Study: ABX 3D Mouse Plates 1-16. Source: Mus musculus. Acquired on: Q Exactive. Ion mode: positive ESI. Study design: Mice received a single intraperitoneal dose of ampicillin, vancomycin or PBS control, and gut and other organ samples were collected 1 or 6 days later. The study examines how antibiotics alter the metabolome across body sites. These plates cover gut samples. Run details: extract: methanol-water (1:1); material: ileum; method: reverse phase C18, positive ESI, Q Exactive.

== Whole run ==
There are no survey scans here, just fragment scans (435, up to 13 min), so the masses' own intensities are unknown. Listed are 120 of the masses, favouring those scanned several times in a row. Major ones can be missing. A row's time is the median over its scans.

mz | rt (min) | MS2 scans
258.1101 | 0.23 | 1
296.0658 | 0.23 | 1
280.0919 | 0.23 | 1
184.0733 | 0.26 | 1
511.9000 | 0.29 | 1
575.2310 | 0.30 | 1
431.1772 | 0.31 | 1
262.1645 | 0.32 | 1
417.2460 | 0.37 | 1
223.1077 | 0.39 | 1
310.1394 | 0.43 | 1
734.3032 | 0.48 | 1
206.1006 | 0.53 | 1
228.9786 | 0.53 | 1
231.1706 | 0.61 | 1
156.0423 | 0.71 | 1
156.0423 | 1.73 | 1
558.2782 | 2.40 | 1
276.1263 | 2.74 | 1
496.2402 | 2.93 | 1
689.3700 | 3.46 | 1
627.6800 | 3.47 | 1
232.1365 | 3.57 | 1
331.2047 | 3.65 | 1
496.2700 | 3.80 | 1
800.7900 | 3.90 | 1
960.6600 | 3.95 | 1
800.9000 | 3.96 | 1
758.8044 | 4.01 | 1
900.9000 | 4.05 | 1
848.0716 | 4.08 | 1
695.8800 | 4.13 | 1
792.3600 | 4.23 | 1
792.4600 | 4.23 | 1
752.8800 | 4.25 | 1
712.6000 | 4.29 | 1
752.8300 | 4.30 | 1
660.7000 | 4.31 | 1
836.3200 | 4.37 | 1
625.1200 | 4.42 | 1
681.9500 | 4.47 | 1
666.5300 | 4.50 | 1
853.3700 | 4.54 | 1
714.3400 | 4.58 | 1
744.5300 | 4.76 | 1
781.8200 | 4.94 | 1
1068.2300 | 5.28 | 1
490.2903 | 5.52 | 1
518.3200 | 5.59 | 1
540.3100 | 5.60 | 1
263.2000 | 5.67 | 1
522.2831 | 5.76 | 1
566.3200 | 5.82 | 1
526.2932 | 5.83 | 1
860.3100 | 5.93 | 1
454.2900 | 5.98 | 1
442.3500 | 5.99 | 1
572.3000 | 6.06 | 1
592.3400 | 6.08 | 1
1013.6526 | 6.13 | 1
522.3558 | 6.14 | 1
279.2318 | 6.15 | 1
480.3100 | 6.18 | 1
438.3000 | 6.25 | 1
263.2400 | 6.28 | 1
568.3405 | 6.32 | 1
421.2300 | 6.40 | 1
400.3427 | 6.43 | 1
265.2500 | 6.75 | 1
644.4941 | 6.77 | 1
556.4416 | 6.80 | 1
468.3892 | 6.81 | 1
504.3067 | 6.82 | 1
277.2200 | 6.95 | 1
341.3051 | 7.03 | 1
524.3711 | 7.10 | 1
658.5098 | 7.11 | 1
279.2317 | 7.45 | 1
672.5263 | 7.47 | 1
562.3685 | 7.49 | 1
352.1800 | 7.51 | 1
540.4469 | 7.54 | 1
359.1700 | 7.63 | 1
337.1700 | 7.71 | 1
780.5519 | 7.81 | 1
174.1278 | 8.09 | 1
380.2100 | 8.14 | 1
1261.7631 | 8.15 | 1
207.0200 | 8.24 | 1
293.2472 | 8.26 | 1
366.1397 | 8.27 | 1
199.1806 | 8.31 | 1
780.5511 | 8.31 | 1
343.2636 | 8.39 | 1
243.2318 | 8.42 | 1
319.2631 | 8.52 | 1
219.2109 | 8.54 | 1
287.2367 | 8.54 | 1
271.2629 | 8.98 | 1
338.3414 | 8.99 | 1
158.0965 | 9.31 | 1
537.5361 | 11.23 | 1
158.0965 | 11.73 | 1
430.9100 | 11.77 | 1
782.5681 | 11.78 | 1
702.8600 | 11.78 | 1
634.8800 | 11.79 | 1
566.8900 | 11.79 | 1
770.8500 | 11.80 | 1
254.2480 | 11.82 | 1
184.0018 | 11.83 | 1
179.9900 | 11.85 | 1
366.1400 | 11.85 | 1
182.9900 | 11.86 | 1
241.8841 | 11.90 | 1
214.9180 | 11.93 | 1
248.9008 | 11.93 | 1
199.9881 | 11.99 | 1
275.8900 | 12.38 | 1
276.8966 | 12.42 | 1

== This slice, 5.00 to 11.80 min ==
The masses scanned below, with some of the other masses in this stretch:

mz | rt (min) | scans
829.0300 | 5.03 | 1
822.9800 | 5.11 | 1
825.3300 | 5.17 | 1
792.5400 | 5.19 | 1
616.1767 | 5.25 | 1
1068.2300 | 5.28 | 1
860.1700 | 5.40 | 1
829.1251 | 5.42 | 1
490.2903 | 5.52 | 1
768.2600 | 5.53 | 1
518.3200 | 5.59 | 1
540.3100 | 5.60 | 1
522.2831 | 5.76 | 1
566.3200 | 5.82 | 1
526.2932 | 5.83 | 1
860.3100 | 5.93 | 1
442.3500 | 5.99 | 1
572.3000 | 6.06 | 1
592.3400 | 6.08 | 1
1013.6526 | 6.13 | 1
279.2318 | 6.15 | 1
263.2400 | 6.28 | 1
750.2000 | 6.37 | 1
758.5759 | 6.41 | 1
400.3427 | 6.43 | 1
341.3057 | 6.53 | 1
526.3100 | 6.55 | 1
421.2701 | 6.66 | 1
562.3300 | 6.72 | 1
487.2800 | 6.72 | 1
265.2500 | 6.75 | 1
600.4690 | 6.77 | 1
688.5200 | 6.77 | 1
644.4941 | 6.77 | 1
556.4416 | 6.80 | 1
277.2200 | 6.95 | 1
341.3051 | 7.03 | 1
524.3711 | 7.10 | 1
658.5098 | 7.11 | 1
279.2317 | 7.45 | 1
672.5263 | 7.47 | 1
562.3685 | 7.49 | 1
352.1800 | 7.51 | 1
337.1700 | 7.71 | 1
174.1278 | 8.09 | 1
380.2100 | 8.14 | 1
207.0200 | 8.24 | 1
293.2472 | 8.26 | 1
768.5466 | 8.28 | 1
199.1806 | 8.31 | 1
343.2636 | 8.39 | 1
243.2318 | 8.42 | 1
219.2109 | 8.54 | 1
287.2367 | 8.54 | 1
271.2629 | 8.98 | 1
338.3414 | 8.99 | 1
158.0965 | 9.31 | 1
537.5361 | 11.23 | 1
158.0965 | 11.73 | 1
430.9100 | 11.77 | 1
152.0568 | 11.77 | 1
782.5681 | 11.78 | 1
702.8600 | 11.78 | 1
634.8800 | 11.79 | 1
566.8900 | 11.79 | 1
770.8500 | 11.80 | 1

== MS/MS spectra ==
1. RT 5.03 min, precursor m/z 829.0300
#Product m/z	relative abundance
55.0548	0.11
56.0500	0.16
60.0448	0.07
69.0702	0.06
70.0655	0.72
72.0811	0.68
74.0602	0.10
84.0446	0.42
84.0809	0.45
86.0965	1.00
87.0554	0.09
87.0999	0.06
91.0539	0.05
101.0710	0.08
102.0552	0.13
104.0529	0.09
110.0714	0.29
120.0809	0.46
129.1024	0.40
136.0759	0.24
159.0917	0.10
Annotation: By mass alone: 159.0917 C10H11N2+, 136.0759 C8H10NO+, 129.1024 C6H13N2O+, 120.0809 C8H10N+, 110.0714 C5H8N3+, 102.0552 C4H8NO2+, 101.0710 C4H9N2O+, 87.0554 C3H7N2O+, 86.0965 C5H12N+, 84.0809 C5H10N+, 84.0446 C4H6NO+, 74.0602 C3H8NO+, 72.0811 C4H10N+, 70.0655 C4H8N+, 69.0702 C5H9+, 60.0448 C2H6NO+, 56.0500 C3H6N+, 55.0548 C4H7+. No confident formula. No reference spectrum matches.

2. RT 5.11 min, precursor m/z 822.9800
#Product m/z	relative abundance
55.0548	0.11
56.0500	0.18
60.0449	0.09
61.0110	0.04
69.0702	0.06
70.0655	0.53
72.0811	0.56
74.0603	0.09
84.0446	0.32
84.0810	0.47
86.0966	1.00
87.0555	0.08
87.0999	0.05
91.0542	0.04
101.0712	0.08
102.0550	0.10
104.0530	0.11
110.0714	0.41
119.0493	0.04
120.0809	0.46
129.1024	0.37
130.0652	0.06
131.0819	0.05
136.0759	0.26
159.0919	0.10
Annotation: By mass alone: 159.0919 C10H11N2+, 136.0759 C8H10NO+, 130.0652 C9H8N+, 129.1024 C6H13N2O+, 120.0809 C8H10N+, 110.0714 C5H8N3+, 102.0550 C4H8NO2+, 101.0712 C4H9N2O+, 87.0555 C3H7N2O+, 86.0966 C5H12N+, 84.0810 C5H10N+, 84.0446 C4H6NO+, 74.0603 C3H8NO+, 72.0811 C4H10N+, 70.0655 C4H8N+, 69.0702 C5H9+, 60.0449 C2H6NO+, 56.0500 C3H6N+, 55.0548 C4H7+. No confident formula. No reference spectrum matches.

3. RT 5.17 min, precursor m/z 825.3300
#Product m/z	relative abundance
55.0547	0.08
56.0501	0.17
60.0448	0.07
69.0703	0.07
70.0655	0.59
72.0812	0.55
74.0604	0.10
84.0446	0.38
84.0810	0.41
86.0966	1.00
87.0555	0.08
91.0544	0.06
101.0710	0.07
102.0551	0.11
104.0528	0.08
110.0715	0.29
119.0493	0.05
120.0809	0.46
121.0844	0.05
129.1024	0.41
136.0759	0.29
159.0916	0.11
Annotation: By mass alone: 159.0916 C10H11N2+, 136.0759 C8H10NO+, 129.1024 C6H13N2O+, 120.0809 C8H10N+, 110.0715 C5H8N3+, 102.0551 C4H8NO2+, 101.0710 C4H9N2O+, 91.0544 C7H7+, 87.0555 C3H7N2O+, 86.0966 C5H12N+, 84.0810 C5H10N+, 84.0446 C4H6NO+, 74.0604 C3H8NO+, 72.0812 C4H10N+, 70.0655 C4H8N+, 69.0703 C5H9+, 60.0448 C2H6NO+, 56.0501 C3H6N+, 55.0547 C4H7+. No confident formula. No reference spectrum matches.

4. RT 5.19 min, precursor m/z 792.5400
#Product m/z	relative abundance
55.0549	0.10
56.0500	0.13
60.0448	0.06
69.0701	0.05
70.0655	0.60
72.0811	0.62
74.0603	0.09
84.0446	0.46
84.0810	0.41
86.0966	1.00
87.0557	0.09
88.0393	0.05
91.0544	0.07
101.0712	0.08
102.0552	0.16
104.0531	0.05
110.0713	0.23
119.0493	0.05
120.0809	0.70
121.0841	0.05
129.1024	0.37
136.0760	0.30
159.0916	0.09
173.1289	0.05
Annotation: By mass alone: 173.1289 C8H17N2O2+, 159.0916 C10H11N2+, 136.0760 C8H10NO+, 129.1024 C6H13N2O+, 120.0809 C8H10N+, 110.0713 C5H8N3+, 102.0552 C4H8NO2+, 101.0712 C4H9N2O+, 91.0544 C7H7+, 88.0393 C3H6NO2+, 87.0557 C3H7N2O+, 86.0966 C5H12N+, 84.0810 C5H10N+, 84.0446 C4H6NO+, 74.0603 C3H8NO+, 72.0811 C4H10N+, 70.0655 C4H8N+, 69.0701 C5H9+, 60.0448 C2H6NO+, 56.0500 C3H6N+, 55.0549 C4H7+. No confident formula. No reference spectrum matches.

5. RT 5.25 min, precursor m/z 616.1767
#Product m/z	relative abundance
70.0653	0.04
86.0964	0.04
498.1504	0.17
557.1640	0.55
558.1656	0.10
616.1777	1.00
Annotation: By mass alone: 86.0964 C5H12N+, 70.0653 C4H8N+. No confident formula. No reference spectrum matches.

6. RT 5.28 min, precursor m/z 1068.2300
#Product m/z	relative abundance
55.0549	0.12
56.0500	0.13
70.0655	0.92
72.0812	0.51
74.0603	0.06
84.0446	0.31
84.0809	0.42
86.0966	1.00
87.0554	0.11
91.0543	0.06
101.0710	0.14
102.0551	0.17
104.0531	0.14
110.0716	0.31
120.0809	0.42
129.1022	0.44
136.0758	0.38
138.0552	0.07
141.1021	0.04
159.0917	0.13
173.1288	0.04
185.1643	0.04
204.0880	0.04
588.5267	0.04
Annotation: By mass alone: 159.0917 C10H11N2+, 138.0552 C7H8NO2+, 136.0758 C8H10NO+, 129.1022 C6H13N2O+, 120.0809 C8H10N+, 110.0716 C5H8N3+, 102.0551 C4H8NO2+, 101.0710 C4H9N2O+, 91.0543 C7H7+, 87.0554 C3H7N2O+, 86.0966 C5H12N+, 84.0809 C5H10N+, 84.0446 C4H6NO+, 74.0603 C3H8NO+, 72.0812 C4H10N+, 70.0655 C4H8N+, 56.0500 C3H6N+, 55.0549 C4H7+. No confident formula. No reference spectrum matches.

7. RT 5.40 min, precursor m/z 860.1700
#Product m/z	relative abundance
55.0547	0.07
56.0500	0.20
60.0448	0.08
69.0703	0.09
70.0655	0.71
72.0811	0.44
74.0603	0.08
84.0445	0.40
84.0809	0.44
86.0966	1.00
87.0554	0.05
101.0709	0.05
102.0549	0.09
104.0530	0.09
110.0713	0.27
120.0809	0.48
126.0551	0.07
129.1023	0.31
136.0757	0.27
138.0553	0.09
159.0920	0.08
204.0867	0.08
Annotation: By mass alone: 159.0920 C10H11N2+, 138.0553 C7H8NO2+, 136.0757 C8H10NO+, 129.1023 C6H13N2O+, 126.0551 C6H8NO2+, 120.0809 C8H10N+, 110.0713 C5H8N3+, 102.0549 C4H8NO2+, 86.0966 C5H12N+, 84.0809 C5H10N+, 84.0445 C4H6NO+, 74.0603 C3H8NO+, 72.0811 C4H10N+, 70.0655 C4H8N+, 69.0703 C5H9+, 60.0448 C2H6NO+, 56.0500 C3H6N+, 55.0547 C4H7+. No confident formula. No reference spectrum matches.

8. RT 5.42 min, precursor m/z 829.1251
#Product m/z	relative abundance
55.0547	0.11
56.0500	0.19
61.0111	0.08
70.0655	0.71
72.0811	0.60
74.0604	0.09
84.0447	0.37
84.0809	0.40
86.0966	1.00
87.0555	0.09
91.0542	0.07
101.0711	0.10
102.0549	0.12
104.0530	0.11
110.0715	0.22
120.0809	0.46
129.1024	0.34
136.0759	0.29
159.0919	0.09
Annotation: By mass alone: 159.0919 C10H11N2+, 136.0759 C8H10NO+, 129.1024 C6H13N2O+, 120.0809 C8H10N+, 110.0715 C5H8N3+, 102.0549 C4H8NO2+, 101.0711 C4H9N2O+, 91.0542 C7H7+, 87.0555 C3H7N2O+, 86.0966 C5H12N+, 84.0809 C5H10N+, 84.0447 C4H6NO+, 74.0604 C3H8NO+, 72.0811 C4H10N+, 70.0655 C4H8N+, 56.0500 C3H6N+, 55.0547 C4H7+. No confident formula. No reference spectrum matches.

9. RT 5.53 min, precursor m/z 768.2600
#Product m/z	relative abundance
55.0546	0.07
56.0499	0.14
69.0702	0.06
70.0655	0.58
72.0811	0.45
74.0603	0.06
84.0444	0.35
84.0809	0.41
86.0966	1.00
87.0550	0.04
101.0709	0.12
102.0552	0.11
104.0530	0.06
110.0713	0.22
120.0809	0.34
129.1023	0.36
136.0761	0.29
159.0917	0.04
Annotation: By mass alone: 136.0761 C8H10NO+, 129.1023 C6H13N2O+, 120.0809 C8H10N+, 110.0713 C5H8N3+, 102.0552 C4H8NO2+, 101.0709 C4H9N2O+, 86.0966 C5H12N+, 84.0809 C5H10N+, 84.0444 C4H6NO+, 74.0603 C3H8NO+, 72.0811 C4H10N+, 70.0655 C4H8N+, 69.0702 C5H9+, 56.0499 C3H6N+, 55.0546 C4H7+. No confident formula. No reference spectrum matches.

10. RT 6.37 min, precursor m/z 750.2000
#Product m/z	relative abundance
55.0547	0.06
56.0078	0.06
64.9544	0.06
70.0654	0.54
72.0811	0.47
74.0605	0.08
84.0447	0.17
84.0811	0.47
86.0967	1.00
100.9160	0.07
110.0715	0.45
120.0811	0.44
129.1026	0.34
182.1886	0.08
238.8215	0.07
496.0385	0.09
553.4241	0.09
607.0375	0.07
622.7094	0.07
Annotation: By mass alone: 129.1026 C6H13N2O+, 120.0811 C8H10N+, 110.0715 C5H8N3+, 86.0967 C5H12N+, 84.0811 C5H10N+, 84.0447 C4H6NO+, 74.0605 C3H8NO+, 72.0811 C4H10N+, 70.0654 C4H8N+, 55.0547 C4H7+. No confident formula. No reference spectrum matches.

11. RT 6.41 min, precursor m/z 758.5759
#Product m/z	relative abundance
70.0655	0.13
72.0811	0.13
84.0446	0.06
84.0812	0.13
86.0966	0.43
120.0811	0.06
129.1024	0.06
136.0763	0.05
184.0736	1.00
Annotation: By mass alone: 129.1024 C6H13N2O+, 120.0811 C8H10N+, 86.0966 C5H12N+, 84.0812 C5H10N+, 84.0446 C4H6NO+, 72.0811 C4H10N+, 70.0655 C4H8N+. No confident formula. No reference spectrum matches.

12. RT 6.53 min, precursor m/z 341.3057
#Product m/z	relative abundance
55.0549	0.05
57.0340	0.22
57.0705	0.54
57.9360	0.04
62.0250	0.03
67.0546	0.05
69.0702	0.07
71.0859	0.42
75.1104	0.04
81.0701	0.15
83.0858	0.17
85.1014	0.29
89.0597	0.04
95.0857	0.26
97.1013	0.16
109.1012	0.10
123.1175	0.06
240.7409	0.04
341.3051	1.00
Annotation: Likely the lipid MG 18:0 (C21H42O4, [M+H-H2O]+).
Annotated peaks: 341.3051: C21H41O3+ (precursor) | 123.1175: C9H15+ | 109.1012: C8H13+ | 97.1013: C7H13+ | 95.0857: C7H11+ | 85.1014: C6H13+ | 83.0858: C6H11+ | 81.0701: C6H9+ | 71.0859: C5H11+ | 69.0702: C5H9+ | 67.0546: C5H7+ | 57.0705: C4H9+ | 57.0340: C3H5O+ | 55.0549: C4H7+

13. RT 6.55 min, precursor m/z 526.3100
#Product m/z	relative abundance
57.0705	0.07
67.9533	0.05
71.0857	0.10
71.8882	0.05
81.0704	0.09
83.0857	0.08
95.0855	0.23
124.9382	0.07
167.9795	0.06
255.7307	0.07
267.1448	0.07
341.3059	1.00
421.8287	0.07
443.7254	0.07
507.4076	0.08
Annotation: By mass alone: 95.0855 C7H11+, 83.0857 C6H11+, 81.0704 C6H9+, 71.0857 C5H11+, 57.0705 C4H9+. No confident formula. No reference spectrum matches.

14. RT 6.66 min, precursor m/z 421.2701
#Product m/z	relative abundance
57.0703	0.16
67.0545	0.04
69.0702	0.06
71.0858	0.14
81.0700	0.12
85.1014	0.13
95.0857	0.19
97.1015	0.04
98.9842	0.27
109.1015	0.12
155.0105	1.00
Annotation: Best ion formula, uncertain: C21H42O6P+. Likely class: Glycerophospholipids.
Annotated peaks: 155.0105: C3H8O5P+ | 109.1015: C8H13+ | 98.9842: H4O4P+ | 97.1015: C7H13+ | 95.0857: C7H11+ | 85.1014: C6H13+ | 81.0700: C6H9+ | 71.0858: C5H11+ | 69.0702: C5H9+ | 67.0545: C5H7+ | 57.0703: C4H9+
Possible structures for C21H41O6P [M+H]+ (probability): CPA(18:0/0:0), CCCCCCCCCCCCCCCCCC(=O)OCC1COP(=O)(O)O1 41% | not listed 59%

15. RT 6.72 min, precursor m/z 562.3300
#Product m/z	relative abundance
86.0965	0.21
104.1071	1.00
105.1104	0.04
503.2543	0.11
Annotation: Tentatively the lipid LPC 18:0 (C26H54NO7P, [M+K]+).
Annotated peaks: 503.2543: C23H45KO7P+ (C3H9N lost) | 104.1071: C5H14NO+ | 86.0965: C5H12N+

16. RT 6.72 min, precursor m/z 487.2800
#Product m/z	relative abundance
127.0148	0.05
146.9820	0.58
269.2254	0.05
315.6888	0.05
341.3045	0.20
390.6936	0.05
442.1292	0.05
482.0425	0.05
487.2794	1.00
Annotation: Best ion formula, uncertain: C23H45NaO7P+. Likely class: Glycerophospholipids.
Annotated peaks: 487.2794: C23H45NaO7P+ (precursor) | 341.3045: C21H41O3+ (C2H4NaO4P lost) | 146.9820: C2H5NaO4P+

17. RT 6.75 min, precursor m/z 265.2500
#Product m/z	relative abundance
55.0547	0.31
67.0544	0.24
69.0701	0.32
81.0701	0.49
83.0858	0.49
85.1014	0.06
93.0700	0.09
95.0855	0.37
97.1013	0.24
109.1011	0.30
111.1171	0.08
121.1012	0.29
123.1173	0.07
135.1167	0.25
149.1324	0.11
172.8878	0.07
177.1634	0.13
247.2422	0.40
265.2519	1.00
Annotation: By mass alone: 85.1014 C6H13+, 55.0547 C4H7+. No confident formula. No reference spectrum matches.

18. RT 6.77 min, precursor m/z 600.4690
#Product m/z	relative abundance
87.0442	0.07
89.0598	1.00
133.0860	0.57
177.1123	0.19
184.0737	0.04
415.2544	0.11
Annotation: [M+NH4]+ of C30H62O10; probably Polidocanol, CCCCCCCCCCCCOCCOCCOCCOCCOCCOCCOCCOCCOCCO or a near isomer. Likely class: Organooxygen compounds.
Annotated peaks: 415.2544: C18H39O10+ (C12H27N lost) | 177.1123: C8H17O4+ | 133.0860: C6H13O3+ | 89.0598: C4H9O2+ | 87.0442: C4H7O2+

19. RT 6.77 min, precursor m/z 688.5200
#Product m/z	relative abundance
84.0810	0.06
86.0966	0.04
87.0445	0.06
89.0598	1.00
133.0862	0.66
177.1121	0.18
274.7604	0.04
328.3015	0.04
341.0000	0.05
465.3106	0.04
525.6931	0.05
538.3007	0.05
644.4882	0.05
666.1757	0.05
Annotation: C34H74NO12+; most likely C34H70O12 as [M+NH4]+. No structure assigned. Likely class: Organooxygen compounds.
Annotated peaks: 328.3015: C23H38N+ | 177.1121: C8H17O4+ | 133.0862: C6H13O3+ | 89.0598: C4H9O2+ | 87.0445: C4H7O2+
Possible structures for C34H70O12 [M+NH4]+ (probability): CCCCCCCCCCCCOCCOCCOCCOCCOCCOCCOCCOCCOCCOCCOCCO 36% | CCCCCCCCCCC(C)OCCOCCOCCOCCOCCOCCOCCOCCOCCOCCOCCO (in silico) 4% | not listed 60%

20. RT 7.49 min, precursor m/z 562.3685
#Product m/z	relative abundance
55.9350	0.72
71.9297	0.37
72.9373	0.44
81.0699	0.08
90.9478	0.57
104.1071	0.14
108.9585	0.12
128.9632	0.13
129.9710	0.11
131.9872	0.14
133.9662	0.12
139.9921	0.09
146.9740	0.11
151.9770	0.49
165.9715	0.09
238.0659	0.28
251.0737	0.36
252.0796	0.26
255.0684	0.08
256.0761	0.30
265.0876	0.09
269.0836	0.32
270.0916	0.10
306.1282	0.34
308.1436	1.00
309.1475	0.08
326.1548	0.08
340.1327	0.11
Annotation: By mass alone: 104.1071 C5H14NO+, 81.0699 C6H9+. No confident formula. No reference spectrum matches.

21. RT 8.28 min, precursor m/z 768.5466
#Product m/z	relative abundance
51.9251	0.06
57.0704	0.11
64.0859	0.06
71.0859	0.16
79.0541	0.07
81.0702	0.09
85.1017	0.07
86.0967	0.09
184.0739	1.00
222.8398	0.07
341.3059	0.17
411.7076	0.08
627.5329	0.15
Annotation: By mass alone: 86.0967 C5H12N+, 85.1017 C6H13+, 81.0702 C6H9+, 79.0541 C6H7+, 71.0859 C5H11+, 57.0704 C4H9+. No confident formula. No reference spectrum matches.

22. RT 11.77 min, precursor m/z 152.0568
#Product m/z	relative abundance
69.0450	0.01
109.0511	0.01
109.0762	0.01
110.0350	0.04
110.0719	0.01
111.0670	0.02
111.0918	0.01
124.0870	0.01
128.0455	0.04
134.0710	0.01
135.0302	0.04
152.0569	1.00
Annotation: The ion is C5H6N5O+.

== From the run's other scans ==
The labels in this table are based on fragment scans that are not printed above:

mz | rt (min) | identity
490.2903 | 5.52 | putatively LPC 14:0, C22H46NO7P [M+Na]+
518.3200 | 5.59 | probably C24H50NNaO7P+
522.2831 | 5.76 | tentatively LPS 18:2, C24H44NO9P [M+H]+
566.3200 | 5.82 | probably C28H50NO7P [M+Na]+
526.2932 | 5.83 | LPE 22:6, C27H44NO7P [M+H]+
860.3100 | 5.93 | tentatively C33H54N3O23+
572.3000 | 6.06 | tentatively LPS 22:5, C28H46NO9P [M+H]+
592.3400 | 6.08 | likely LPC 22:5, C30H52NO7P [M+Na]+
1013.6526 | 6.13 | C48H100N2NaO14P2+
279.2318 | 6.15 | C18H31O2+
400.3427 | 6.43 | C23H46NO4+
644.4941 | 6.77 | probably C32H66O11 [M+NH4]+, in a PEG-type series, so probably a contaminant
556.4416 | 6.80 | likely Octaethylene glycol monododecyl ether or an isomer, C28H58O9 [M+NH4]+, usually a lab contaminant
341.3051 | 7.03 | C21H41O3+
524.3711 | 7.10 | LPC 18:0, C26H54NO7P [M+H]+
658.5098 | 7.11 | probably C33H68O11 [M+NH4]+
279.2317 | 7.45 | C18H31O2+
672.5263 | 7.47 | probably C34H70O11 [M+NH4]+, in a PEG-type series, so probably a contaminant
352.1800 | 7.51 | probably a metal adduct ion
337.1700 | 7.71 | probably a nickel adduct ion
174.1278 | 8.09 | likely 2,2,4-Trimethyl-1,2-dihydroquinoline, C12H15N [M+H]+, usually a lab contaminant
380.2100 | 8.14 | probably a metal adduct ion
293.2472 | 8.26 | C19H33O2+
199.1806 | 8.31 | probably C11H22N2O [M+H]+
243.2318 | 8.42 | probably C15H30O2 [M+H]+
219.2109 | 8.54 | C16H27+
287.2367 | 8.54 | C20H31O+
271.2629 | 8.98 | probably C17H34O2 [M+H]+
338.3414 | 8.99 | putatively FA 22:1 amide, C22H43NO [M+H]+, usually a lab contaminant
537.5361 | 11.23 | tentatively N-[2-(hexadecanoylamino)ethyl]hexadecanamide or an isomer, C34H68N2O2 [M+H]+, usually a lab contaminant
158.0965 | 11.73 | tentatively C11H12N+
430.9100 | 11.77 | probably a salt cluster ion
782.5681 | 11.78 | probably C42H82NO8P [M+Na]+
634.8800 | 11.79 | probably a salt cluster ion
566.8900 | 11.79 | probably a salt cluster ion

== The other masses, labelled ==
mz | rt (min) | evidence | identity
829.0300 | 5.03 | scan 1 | unknown
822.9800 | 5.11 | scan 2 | unknown
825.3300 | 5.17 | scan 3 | unknown
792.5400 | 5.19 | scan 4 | unknown
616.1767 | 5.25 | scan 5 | unknown
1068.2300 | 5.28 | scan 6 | unknown
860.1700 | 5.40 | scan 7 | unknown
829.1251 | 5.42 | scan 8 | unknown
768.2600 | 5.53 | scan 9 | unknown
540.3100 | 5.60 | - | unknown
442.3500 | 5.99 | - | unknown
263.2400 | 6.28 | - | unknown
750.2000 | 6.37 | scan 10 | unknown
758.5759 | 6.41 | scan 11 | unknown
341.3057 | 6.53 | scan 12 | likely MG 18:0, C21H42O4 [M+H-H2O]+
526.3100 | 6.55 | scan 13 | unknown
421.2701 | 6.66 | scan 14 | tentatively C21H42O6P+
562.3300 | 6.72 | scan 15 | tentatively LPC 18:0, C26H54NO7P [M+K]+
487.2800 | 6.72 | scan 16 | tentatively C23H45NaO7P+
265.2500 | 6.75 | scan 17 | unknown
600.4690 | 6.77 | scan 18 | likely Polidocanol or an isomer, C30H62O10 [M+NH4]+, usually a lab contaminant
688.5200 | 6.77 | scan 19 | probably C34H70O12 [M+NH4]+, in a PEG-type series, so probably a contaminant
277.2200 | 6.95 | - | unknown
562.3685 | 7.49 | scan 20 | unknown
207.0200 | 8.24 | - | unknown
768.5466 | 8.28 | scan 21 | unknown
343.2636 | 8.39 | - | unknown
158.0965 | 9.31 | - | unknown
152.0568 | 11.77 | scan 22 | probably C5H6N5O+
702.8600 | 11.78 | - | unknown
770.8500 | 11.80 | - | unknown